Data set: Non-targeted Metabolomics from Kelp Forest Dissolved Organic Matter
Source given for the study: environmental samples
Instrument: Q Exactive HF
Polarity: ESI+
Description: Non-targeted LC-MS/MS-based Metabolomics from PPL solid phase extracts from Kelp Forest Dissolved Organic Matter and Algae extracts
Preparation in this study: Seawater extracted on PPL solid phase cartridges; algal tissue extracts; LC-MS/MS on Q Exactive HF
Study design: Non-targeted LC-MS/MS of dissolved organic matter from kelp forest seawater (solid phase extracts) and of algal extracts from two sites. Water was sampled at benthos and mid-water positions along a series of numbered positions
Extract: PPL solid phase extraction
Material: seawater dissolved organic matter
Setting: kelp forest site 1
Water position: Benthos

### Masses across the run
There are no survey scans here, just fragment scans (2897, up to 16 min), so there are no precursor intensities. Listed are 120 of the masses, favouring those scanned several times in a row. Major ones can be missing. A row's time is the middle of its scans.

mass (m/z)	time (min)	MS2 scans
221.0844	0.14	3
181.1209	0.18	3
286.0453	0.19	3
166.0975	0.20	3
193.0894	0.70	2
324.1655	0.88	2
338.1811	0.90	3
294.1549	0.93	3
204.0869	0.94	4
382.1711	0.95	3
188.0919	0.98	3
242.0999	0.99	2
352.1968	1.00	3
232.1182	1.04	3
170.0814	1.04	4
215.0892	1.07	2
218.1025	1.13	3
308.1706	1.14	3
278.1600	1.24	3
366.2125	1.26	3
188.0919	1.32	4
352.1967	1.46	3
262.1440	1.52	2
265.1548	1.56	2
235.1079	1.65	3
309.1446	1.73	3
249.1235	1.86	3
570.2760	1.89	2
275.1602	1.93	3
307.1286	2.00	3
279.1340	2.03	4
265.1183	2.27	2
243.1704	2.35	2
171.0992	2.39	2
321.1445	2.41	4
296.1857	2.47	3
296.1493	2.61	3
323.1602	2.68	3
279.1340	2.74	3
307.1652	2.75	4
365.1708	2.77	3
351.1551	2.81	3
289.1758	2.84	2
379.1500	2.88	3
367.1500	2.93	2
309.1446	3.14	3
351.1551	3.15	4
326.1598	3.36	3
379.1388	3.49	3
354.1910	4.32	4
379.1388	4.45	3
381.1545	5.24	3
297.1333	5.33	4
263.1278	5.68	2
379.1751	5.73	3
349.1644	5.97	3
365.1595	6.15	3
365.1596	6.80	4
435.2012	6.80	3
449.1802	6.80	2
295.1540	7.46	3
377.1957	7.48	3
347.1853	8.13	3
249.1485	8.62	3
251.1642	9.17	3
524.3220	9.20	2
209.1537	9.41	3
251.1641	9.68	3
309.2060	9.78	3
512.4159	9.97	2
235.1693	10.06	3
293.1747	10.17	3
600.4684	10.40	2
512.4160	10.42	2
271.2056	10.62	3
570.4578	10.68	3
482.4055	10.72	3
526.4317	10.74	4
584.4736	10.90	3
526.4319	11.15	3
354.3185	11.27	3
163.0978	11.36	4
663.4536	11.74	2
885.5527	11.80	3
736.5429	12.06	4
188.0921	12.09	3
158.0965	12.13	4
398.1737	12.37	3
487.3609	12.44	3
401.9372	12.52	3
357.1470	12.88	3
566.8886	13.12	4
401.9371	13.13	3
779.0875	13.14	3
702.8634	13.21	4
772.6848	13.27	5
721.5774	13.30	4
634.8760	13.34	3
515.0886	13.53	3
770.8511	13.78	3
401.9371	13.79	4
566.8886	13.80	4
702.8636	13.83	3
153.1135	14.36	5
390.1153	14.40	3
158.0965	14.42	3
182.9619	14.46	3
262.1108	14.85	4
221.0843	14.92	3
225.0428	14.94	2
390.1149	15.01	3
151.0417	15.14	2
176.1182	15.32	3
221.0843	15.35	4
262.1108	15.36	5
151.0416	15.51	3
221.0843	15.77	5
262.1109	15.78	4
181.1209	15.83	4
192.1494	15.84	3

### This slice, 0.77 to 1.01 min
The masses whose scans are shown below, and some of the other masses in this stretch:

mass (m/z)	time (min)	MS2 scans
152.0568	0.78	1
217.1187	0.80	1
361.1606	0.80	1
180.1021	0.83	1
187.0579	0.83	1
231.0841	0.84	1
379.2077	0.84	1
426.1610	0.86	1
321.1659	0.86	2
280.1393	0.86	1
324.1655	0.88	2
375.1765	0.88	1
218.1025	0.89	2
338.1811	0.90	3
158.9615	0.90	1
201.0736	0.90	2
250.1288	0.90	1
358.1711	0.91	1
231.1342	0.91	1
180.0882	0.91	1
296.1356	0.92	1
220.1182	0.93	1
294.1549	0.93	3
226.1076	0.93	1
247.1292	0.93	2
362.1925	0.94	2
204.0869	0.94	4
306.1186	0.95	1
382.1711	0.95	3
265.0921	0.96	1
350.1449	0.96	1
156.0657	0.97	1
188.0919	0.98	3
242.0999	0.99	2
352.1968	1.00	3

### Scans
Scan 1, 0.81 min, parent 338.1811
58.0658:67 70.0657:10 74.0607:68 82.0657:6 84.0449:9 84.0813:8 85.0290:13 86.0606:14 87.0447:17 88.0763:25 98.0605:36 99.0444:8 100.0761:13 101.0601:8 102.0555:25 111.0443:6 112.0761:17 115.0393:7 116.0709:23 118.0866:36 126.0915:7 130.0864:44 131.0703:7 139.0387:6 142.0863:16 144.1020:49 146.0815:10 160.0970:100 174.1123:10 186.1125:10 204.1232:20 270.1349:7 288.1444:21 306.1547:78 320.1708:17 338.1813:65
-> C14H28NO8+; most likely C14H27NO8 as [M+H]+. No structure assigned. (p = 0.94). Class: Organooxygen compounds.
Peak assignments: 58.0658: C3H8N+; 70.0657: C4H8N+; 74.0607: C3H8NO+; 82.0657: C5H8N+; 84.0449: C4H6NO+; 84.0813: C5H10N+; 85.0290: C4H5O2+; 86.0606: C4H8NO+; 87.0447: C4H7O2+; 88.0763: C4H10NO+; 98.0605: C5H8NO+; 99.0444: C5H7O2+; 100.0761: C5H10NO+; 101.0601: C5H9O2+; 102.0555: C4H8NO2+; 111.0443: C6H7O2+; 112.0761: C6H10NO+; 115.0393: C5H7O3+; 116.0709: C5H10NO2+; 118.0866: C5H12NO2+; 126.0915: C7H12NO+; 130.0864: C6H12NO2+; 131.0703: C6H11O3+; 139.0387: C7H7O3+; 142.0863: C7H12NO2+; 144.1020: C7H14NO2+; 146.0815: C6H12NO3+; 160.0970: C7H14NO3+; 174.1123: C8H16NO3+; 186.1125: C9H16NO3+; 204.1232: C9H18NO4+; 270.1349: C13H20NO5+; 288.1444: C13H22NO6+; 306.1547: C13H24NO7+; 320.1708: C14H26NO7+; 338.1813: C14H28NO8+ precursor

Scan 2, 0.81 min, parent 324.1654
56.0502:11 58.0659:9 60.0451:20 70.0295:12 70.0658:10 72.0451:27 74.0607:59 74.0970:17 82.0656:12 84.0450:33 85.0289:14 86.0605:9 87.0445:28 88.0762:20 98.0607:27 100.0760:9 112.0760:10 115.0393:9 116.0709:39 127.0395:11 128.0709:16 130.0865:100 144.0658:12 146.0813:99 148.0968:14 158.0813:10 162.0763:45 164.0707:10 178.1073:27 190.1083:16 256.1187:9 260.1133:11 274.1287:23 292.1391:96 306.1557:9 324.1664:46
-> Composition C13H26NO8+; not identified further. (p = 1.00). Class: Organooxygen compounds.
Peak assignments: 56.0502: C3H6N+; 58.0659: C3H8N+; 60.0451: C2H6NO+; 70.0295: C3H4NO+; 70.0658: C4H8N+; 72.0451: C3H6NO+; 74.0607: C3H8NO+; 74.0970: C4H12N+; 82.0656: C5H8N+; 84.0450: C4H6NO+; 85.0289: C4H5O2+; 86.0605: C4H8NO+; 87.0445: C4H7O2+; 88.0762: C4H10NO+; 98.0607: C5H8NO+; 100.0760: C5H10NO+; 112.0760: C6H10NO+; 115.0393: C5H7O3+; 116.0709: C5H10NO2+; 127.0395: C6H7O3+; 128.0709: C6H10NO2+; 130.0865: C6H12NO2+; 144.0658: C6H10NO3+; 146.0813: C6H12NO3+; 148.0968: C6H14NO3+; 158.0813: C7H12NO3+; 162.0763: C6H12NO4+; 164.0707: C9H10NO2+; 178.1073: C7H16NO4+; 190.1083: C8H16NO4+; 256.1187: C12H18NO5+; 260.1133: C11H18NO6+; 274.1287: C12H20NO6+; 292.1391: C12H22NO7+; 306.1557: C13H24NO7+; 324.1664: C13H26NO8+ precursor

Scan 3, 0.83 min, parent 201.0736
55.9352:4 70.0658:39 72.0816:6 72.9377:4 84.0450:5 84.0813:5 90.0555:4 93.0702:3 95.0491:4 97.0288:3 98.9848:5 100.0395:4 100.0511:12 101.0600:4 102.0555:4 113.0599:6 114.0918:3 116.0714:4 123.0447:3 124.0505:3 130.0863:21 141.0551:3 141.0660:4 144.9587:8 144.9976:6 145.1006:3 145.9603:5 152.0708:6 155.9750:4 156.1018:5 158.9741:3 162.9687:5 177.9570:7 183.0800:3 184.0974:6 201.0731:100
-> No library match. No formula scored well. Low-mass fragments fit 141.0660 C6H9N2O2+, 124.0505 C5H6N3O+, 101.0600 C5H9O2+, 100.0511 C3H6N3O+, 90.0555 C3H8NO2+, 84.0450 C4H6NO+.

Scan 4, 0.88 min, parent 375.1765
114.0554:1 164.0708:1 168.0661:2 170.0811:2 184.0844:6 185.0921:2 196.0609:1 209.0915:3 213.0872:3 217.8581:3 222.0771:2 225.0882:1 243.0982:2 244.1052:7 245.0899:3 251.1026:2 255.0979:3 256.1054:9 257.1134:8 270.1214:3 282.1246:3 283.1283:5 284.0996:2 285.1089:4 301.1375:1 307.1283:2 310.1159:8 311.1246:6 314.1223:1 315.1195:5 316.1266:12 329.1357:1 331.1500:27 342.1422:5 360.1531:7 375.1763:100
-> C16H27N2O8+; most likely C16H26N2O8 as [M+H]+. No structure assigned. (p = 0.90).
Peak assignments: 114.0554: C5H8NO2+; 164.0708: C9H10NO2+; 168.0661: C8H10NO3+; 170.0811: C8H12NO3+; 184.0844: C8H12N2O3+•; 185.0921: C8H13N2O3+; 196.0609: C9H10NO4+; 213.0872: C9H13N2O4+; 225.0882: C10H13N2O4+; 243.0982: C10H15N2O5+; 244.1052: C10H16N2O5+•; 245.0899: C10H15NO6+•; 255.0979: C11H15N2O5+; 256.1054: C11H16N2O5+•; 257.1134: C11H17N2O5+; 270.1214: C12H18N2O5+•; 285.1089: C12H17N2O6+; 310.1159: C14H18N2O6+•; 311.1246: C14H19N2O6+; 315.1195: C13H19N2O7+; 316.1266: C13H20N2O7+•; 329.1357: C14H21N2O7+; 331.1500: C14H23N2O7+; 342.1422: C15H22N2O7+•; 360.1531: C15H24N2O8+•; 375.1763: C16H27N2O8+ precursor

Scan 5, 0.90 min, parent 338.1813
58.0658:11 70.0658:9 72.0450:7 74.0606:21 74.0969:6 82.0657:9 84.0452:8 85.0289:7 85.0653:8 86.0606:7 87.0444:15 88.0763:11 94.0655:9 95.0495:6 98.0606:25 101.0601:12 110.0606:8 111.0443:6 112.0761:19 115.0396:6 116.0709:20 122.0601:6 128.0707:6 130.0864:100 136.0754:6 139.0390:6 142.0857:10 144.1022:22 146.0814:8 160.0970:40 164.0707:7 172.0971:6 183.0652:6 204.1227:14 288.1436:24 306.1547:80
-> C14H28NO8+; most likely C14H27NO8 as [M+H]+. No structure assigned. (p = 0.95). Class: Organooxygen compounds.
Peak assignments: 58.0658: C3H8N+; 70.0658: C4H8N+; 72.0450: C3H6NO+; 74.0606: C3H8NO+; 74.0969: C4H12N+; 82.0657: C5H8N+; 84.0452: C4H6NO+; 85.0289: C4H5O2+; 85.0653: C5H9O+; 86.0606: C4H8NO+; 87.0444: C4H7O2+; 88.0763: C4H10NO+; 94.0655: C6H8N+; 95.0495: C6H7O+; 98.0606: C5H8NO+; 101.0601: C5H9O2+; 110.0606: C6H8NO+; 111.0443: C6H7O2+; 112.0761: C6H10NO+; 115.0396: C5H7O3+; 116.0709: C5H10NO2+; 122.0601: C7H8NO+; 128.0707: C6H10NO2+; 130.0864: C6H12NO2+; 136.0754: C8H10NO+; 139.0390: C7H7O3+; 142.0857: C7H12NO2+; 144.1022: C7H14NO2+; 146.0814: C6H12NO3+; 160.0970: C7H14NO3+; 164.0707: C9H10NO2+; 172.0971: C8H14NO3+; 183.0652: C9H11O4+; 204.1227: C9H18NO4+; 306.1547: C13H24NO7+

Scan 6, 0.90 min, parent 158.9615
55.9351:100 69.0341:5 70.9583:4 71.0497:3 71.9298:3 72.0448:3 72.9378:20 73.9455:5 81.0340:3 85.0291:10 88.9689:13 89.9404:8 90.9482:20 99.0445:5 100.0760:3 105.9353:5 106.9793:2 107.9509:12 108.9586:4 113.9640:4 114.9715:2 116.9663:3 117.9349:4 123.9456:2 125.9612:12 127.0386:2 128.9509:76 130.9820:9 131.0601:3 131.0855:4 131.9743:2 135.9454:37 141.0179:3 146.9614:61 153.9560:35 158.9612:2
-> Likely salt cluster ion. (p = 0.80)

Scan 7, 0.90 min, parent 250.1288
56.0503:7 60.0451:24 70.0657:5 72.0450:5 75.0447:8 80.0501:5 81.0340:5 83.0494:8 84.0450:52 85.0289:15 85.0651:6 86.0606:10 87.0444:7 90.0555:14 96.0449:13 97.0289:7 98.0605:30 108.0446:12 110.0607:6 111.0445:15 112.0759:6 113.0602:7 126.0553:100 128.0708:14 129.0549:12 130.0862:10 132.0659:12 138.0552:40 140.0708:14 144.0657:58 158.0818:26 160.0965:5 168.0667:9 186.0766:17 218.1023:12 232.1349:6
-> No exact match. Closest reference: N-Acetyl-D-Mannosamine, CC(=O)NC(C=O)C(O)C(O)C(O)CO ([M+H]+ 222.0972), shifted by +28.0313 (+C2H4). So [M+H]+ of C10H19NO6. The formula is firmer than the structure.
Peak assignments: 56.0503: C3H6N+; 60.0451: C2H6NO+; 70.0657: C4H8N+; 72.0450: C3H6NO+; 80.0501: C5H6N+; 81.0340: C5H5O+; 83.0494: C5H7O+; 84.0450: C4H6NO+; 86.0606: C4H8NO+; 96.0449: C5H6NO+; 97.0289: C5H5O2+; 98.0605: C5H8NO+; 108.0446: C6H6NO+; 110.0607: C6H8NO+; 111.0445: C6H7O2+; 112.0759: C6H10NO+; 126.0553: C6H8NO2+; 128.0708: C6H10NO2+; 129.0549: C6H9O3+; 138.0552: C7H8NO2+; 144.0657: C6H10NO3+; 168.0667: C8H10NO3+; 186.0766: C8H12NO4+

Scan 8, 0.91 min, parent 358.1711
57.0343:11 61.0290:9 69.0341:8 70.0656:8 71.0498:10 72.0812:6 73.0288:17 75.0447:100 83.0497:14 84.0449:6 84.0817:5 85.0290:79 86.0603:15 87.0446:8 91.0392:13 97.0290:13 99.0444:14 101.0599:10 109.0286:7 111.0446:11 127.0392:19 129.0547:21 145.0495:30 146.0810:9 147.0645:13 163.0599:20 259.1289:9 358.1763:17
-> C13H28NO10+; most likely C13H24O10 as [M+NH4]+. No structure assigned. (p = 0.94). Class: Organooxygen compounds.
Peak assignments: 57.0343: C3H5O+; 61.0290: C2H5O2+; 69.0341: C4H5O+; 71.0498: C4H7O+; 73.0288: C3H5O2+; 75.0447: C3H7O2+; 83.0497: C5H7O+; 85.0290: C4H5O2+; 87.0446: C4H7O2+; 91.0392: C3H7O3+; 97.0290: C5H5O2+; 99.0444: C5H7O2+; 101.0599: C5H9O2+; 109.0286: C6H5O2+; 111.0446: C6H7O2+; 127.0392: C6H7O3+; 129.0547: C6H9O3+; 145.0495: C6H9O4+; 147.0645: C6H11O4+; 163.0599: C6H11O5+

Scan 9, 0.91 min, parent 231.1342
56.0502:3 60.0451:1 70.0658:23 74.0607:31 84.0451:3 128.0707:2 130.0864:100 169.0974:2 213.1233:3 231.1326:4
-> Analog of H-thr-pro-oh (CC(O)C(N)C(=O)N1CCCC1C(=O)O); mass difference +14.0157, +CH2. So [M+H]+ of C10H18N2O4. Suggests one more CH2 (methylated form or homolog). The link is tentative.
Peak assignments: 56.0502: C3H6N+; 60.0451: C2H6NO+; 70.0658: C4H8N+; 74.0607: C3H8NO+; 84.0451: C4H6NO+; 128.0707: C6H10NO2+; 130.0864: C6H12NO2+; 169.0974: C8H13N2O2+; 213.1233: C10H17N2O3+; 231.1326: C10H19N2O4+ precursor

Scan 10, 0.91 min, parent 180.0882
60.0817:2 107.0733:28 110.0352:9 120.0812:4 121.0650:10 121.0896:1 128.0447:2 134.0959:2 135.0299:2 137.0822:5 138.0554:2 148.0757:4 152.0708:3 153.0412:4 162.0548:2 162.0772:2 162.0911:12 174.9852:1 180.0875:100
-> C7H10N5O+; most likely C7H9N5O as [M+H]+. No structure assigned.

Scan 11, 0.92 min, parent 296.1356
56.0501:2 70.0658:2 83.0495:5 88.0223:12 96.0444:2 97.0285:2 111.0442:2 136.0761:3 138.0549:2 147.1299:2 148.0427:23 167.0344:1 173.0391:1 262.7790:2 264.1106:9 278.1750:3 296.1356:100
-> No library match. No formula scored well. Losses from the precursor: CH4O to 264.1106. Low-mass fragments fit 138.0549 C7H8NO2+, 136.0761 C8H10NO+, 111.0442 C6H7O2+, 97.0285 C5H5O2+, 96.0444 C5H6NO+, 83.0495 C5H7O+.

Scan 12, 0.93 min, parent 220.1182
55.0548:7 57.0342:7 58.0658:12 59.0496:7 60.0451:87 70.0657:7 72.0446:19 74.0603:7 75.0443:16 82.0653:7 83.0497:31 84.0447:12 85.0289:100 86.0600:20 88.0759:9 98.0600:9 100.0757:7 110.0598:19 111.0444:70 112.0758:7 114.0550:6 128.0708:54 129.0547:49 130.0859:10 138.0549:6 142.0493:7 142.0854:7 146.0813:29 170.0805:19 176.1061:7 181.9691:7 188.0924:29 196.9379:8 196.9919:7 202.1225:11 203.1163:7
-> C9H18NO5+; most likely C9H17NO5 as [M+H]+. No structure assigned. (p = 0.95). Class: Organooxygen compounds.
Peak assignments: 55.0548: C4H7+; 57.0342: C3H5O+; 58.0658: C3H8N+; 59.0496: C3H7O+; 60.0451: C2H6NO+; 70.0657: C4H8N+; 72.0446: C3H6NO+; 74.0603: C3H8NO+; 75.0443: C3H7O2+; 82.0653: C5H8N+; 83.0497: C5H7O+; 84.0447: C4H6NO+; 85.0289: C4H5O2+; 86.0600: C4H8NO+; 88.0759: C4H10NO+; 98.0600: C5H8NO+; 100.0757: C5H10NO+; 110.0598: C6H8NO+; 111.0444: C6H7O2+; 112.0758: C6H10NO+; 114.0550: C5H8NO2+; 128.0708: C6H10NO2+; 129.0547: C6H9O3+; 130.0859: C6H12NO2+; 138.0549: C7H8NO2+; 142.0493: C6H8NO3+; 146.0813: C6H12NO3+; 170.0805: C8H12NO3+; 188.0924: C8H14NO4+

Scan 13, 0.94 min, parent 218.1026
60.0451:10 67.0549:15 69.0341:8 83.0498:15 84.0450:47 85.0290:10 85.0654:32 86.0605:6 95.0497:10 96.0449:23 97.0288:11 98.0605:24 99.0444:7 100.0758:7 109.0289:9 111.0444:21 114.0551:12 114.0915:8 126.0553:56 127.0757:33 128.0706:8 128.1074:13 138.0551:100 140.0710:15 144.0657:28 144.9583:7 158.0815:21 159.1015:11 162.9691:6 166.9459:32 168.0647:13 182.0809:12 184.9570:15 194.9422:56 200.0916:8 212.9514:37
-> Composition C9H16NO5+; not identified further. May be an in-source fragment. (p = 0.97).
Peak assignments: 60.0451: C2H6NO+; 67.0549: C5H7+; 69.0341: C4H5O+; 83.0498: C5H7O+; 84.0450: C4H6NO+; 85.0290: C4H5O2+; 85.0654: C5H9O+; 86.0605: C4H8NO+; 95.0497: C6H7O+; 96.0449: C5H6NO+; 97.0288: C5H5O2+; 98.0605: C5H8NO+; 99.0444: C5H7O2+; 100.0758: C5H10NO+; 109.0289: C6H5O2+; 111.0444: C6H7O2+; 114.0551: C5H8NO2+; 114.0915: C6H12NO+; 126.0553: C6H8NO2+; 127.0757: C7H11O2+; 128.0706: C6H10NO2+; 128.1074: C7H14NO+; 138.0551: C7H8NO2+; 140.0710: C7H10NO2+; 144.0657: C6H10NO3+; 158.0815: C7H12NO3+; 159.1015: C8H15O3+; 182.0809: C9H12NO3+; 200.0916: C9H14NO4+

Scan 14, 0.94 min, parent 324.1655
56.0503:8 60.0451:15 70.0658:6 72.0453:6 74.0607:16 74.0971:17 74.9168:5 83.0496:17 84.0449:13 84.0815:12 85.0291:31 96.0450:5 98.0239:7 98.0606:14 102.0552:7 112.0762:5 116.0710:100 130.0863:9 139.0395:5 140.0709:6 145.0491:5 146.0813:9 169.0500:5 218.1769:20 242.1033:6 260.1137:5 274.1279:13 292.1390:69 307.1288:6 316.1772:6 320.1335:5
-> C13H26NO8+; most likely C13H25NO8 as [M+H]+. No structure assigned. (p = 0.74).
Peak assignments: 56.0503: C3H6N+; 60.0451: C2H6NO+; 70.0658: C4H8N+; 72.0453: C3H6NO+; 74.0607: C3H8NO+; 74.0971: C4H12N+; 83.0496: C5H7O+; 84.0449: C4H6NO+; 84.0815: C5H10N+; 85.0291: C4H5O2+; 96.0450: C5H6NO+; 98.0239: C4H4NO2+; 98.0606: C5H8NO+; 102.0552: C4H8NO2+; 112.0762: C6H10NO+; 116.0710: C5H10NO2+; 130.0863: C6H12NO2+; 139.0395: C7H7O3+; 140.0709: C7H10NO2+; 145.0491: C6H9O4+; 146.0813: C6H12NO3+; 169.0500: C8H9O4+; 242.1033: C11H16NO5+; 260.1137: C11H18NO6+; 292.1390: C12H22NO7+

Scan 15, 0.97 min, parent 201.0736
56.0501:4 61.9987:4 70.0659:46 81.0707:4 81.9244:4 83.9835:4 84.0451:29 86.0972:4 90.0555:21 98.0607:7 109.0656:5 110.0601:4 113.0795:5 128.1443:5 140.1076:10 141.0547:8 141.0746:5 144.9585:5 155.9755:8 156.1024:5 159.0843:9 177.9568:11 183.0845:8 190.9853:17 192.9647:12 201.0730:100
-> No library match. No formula scored well. Low-mass fragments fit 110.0601 C6H8NO+, 98.0607 C5H8NO+, 90.0555 C3H8NO2+.

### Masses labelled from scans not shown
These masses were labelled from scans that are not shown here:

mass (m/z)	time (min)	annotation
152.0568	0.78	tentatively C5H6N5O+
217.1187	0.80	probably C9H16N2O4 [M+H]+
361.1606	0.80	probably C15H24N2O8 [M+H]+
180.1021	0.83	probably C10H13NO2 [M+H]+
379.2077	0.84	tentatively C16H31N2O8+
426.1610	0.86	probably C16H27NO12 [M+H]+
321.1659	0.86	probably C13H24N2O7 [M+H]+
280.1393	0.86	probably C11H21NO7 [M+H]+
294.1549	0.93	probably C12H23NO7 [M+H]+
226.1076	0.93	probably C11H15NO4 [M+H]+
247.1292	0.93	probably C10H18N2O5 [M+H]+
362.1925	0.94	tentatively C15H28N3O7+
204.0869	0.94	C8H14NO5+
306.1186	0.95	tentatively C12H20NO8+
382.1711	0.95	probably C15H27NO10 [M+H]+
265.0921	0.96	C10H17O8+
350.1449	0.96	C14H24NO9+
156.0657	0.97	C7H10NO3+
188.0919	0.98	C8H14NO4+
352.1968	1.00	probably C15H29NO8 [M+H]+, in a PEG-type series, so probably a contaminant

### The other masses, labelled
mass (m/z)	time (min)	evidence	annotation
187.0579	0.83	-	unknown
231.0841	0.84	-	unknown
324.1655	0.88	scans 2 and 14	probably C13H25NO8 [M+H]+
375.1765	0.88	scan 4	probably C16H26N2O8 [M+H]+
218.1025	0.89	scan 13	C9H16NO5+
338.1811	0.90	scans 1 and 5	probably C14H27NO8 [M+H]+
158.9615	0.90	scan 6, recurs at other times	probably a salt cluster ion (perhaps background, or a peak's tail)
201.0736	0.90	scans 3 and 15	unknown
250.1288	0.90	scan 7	probably C10H19NO6 [M+H]+
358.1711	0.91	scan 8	probably C13H24O10 [M+NH4]+
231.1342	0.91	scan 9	probably C10H18N2O4 [M+H]+
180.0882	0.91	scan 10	probably C7H9N5O [M+H]+
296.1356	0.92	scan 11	unknown
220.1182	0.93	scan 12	probably C9H17NO5 [M+H]+, in a PEG-type series, so probably a contaminant
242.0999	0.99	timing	probably [M+Na]+ of the molecule that gives 220.1182 (C9H17NO5), in a PEG-type series, so probably a contaminant

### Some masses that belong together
- At 0.93 min, 2 masses probably come from one molecule, C9H17NO5, in a PEG-type series, so probably a contaminant: 220.1182 [M+H]+ and 242.0999 [M+Na]+.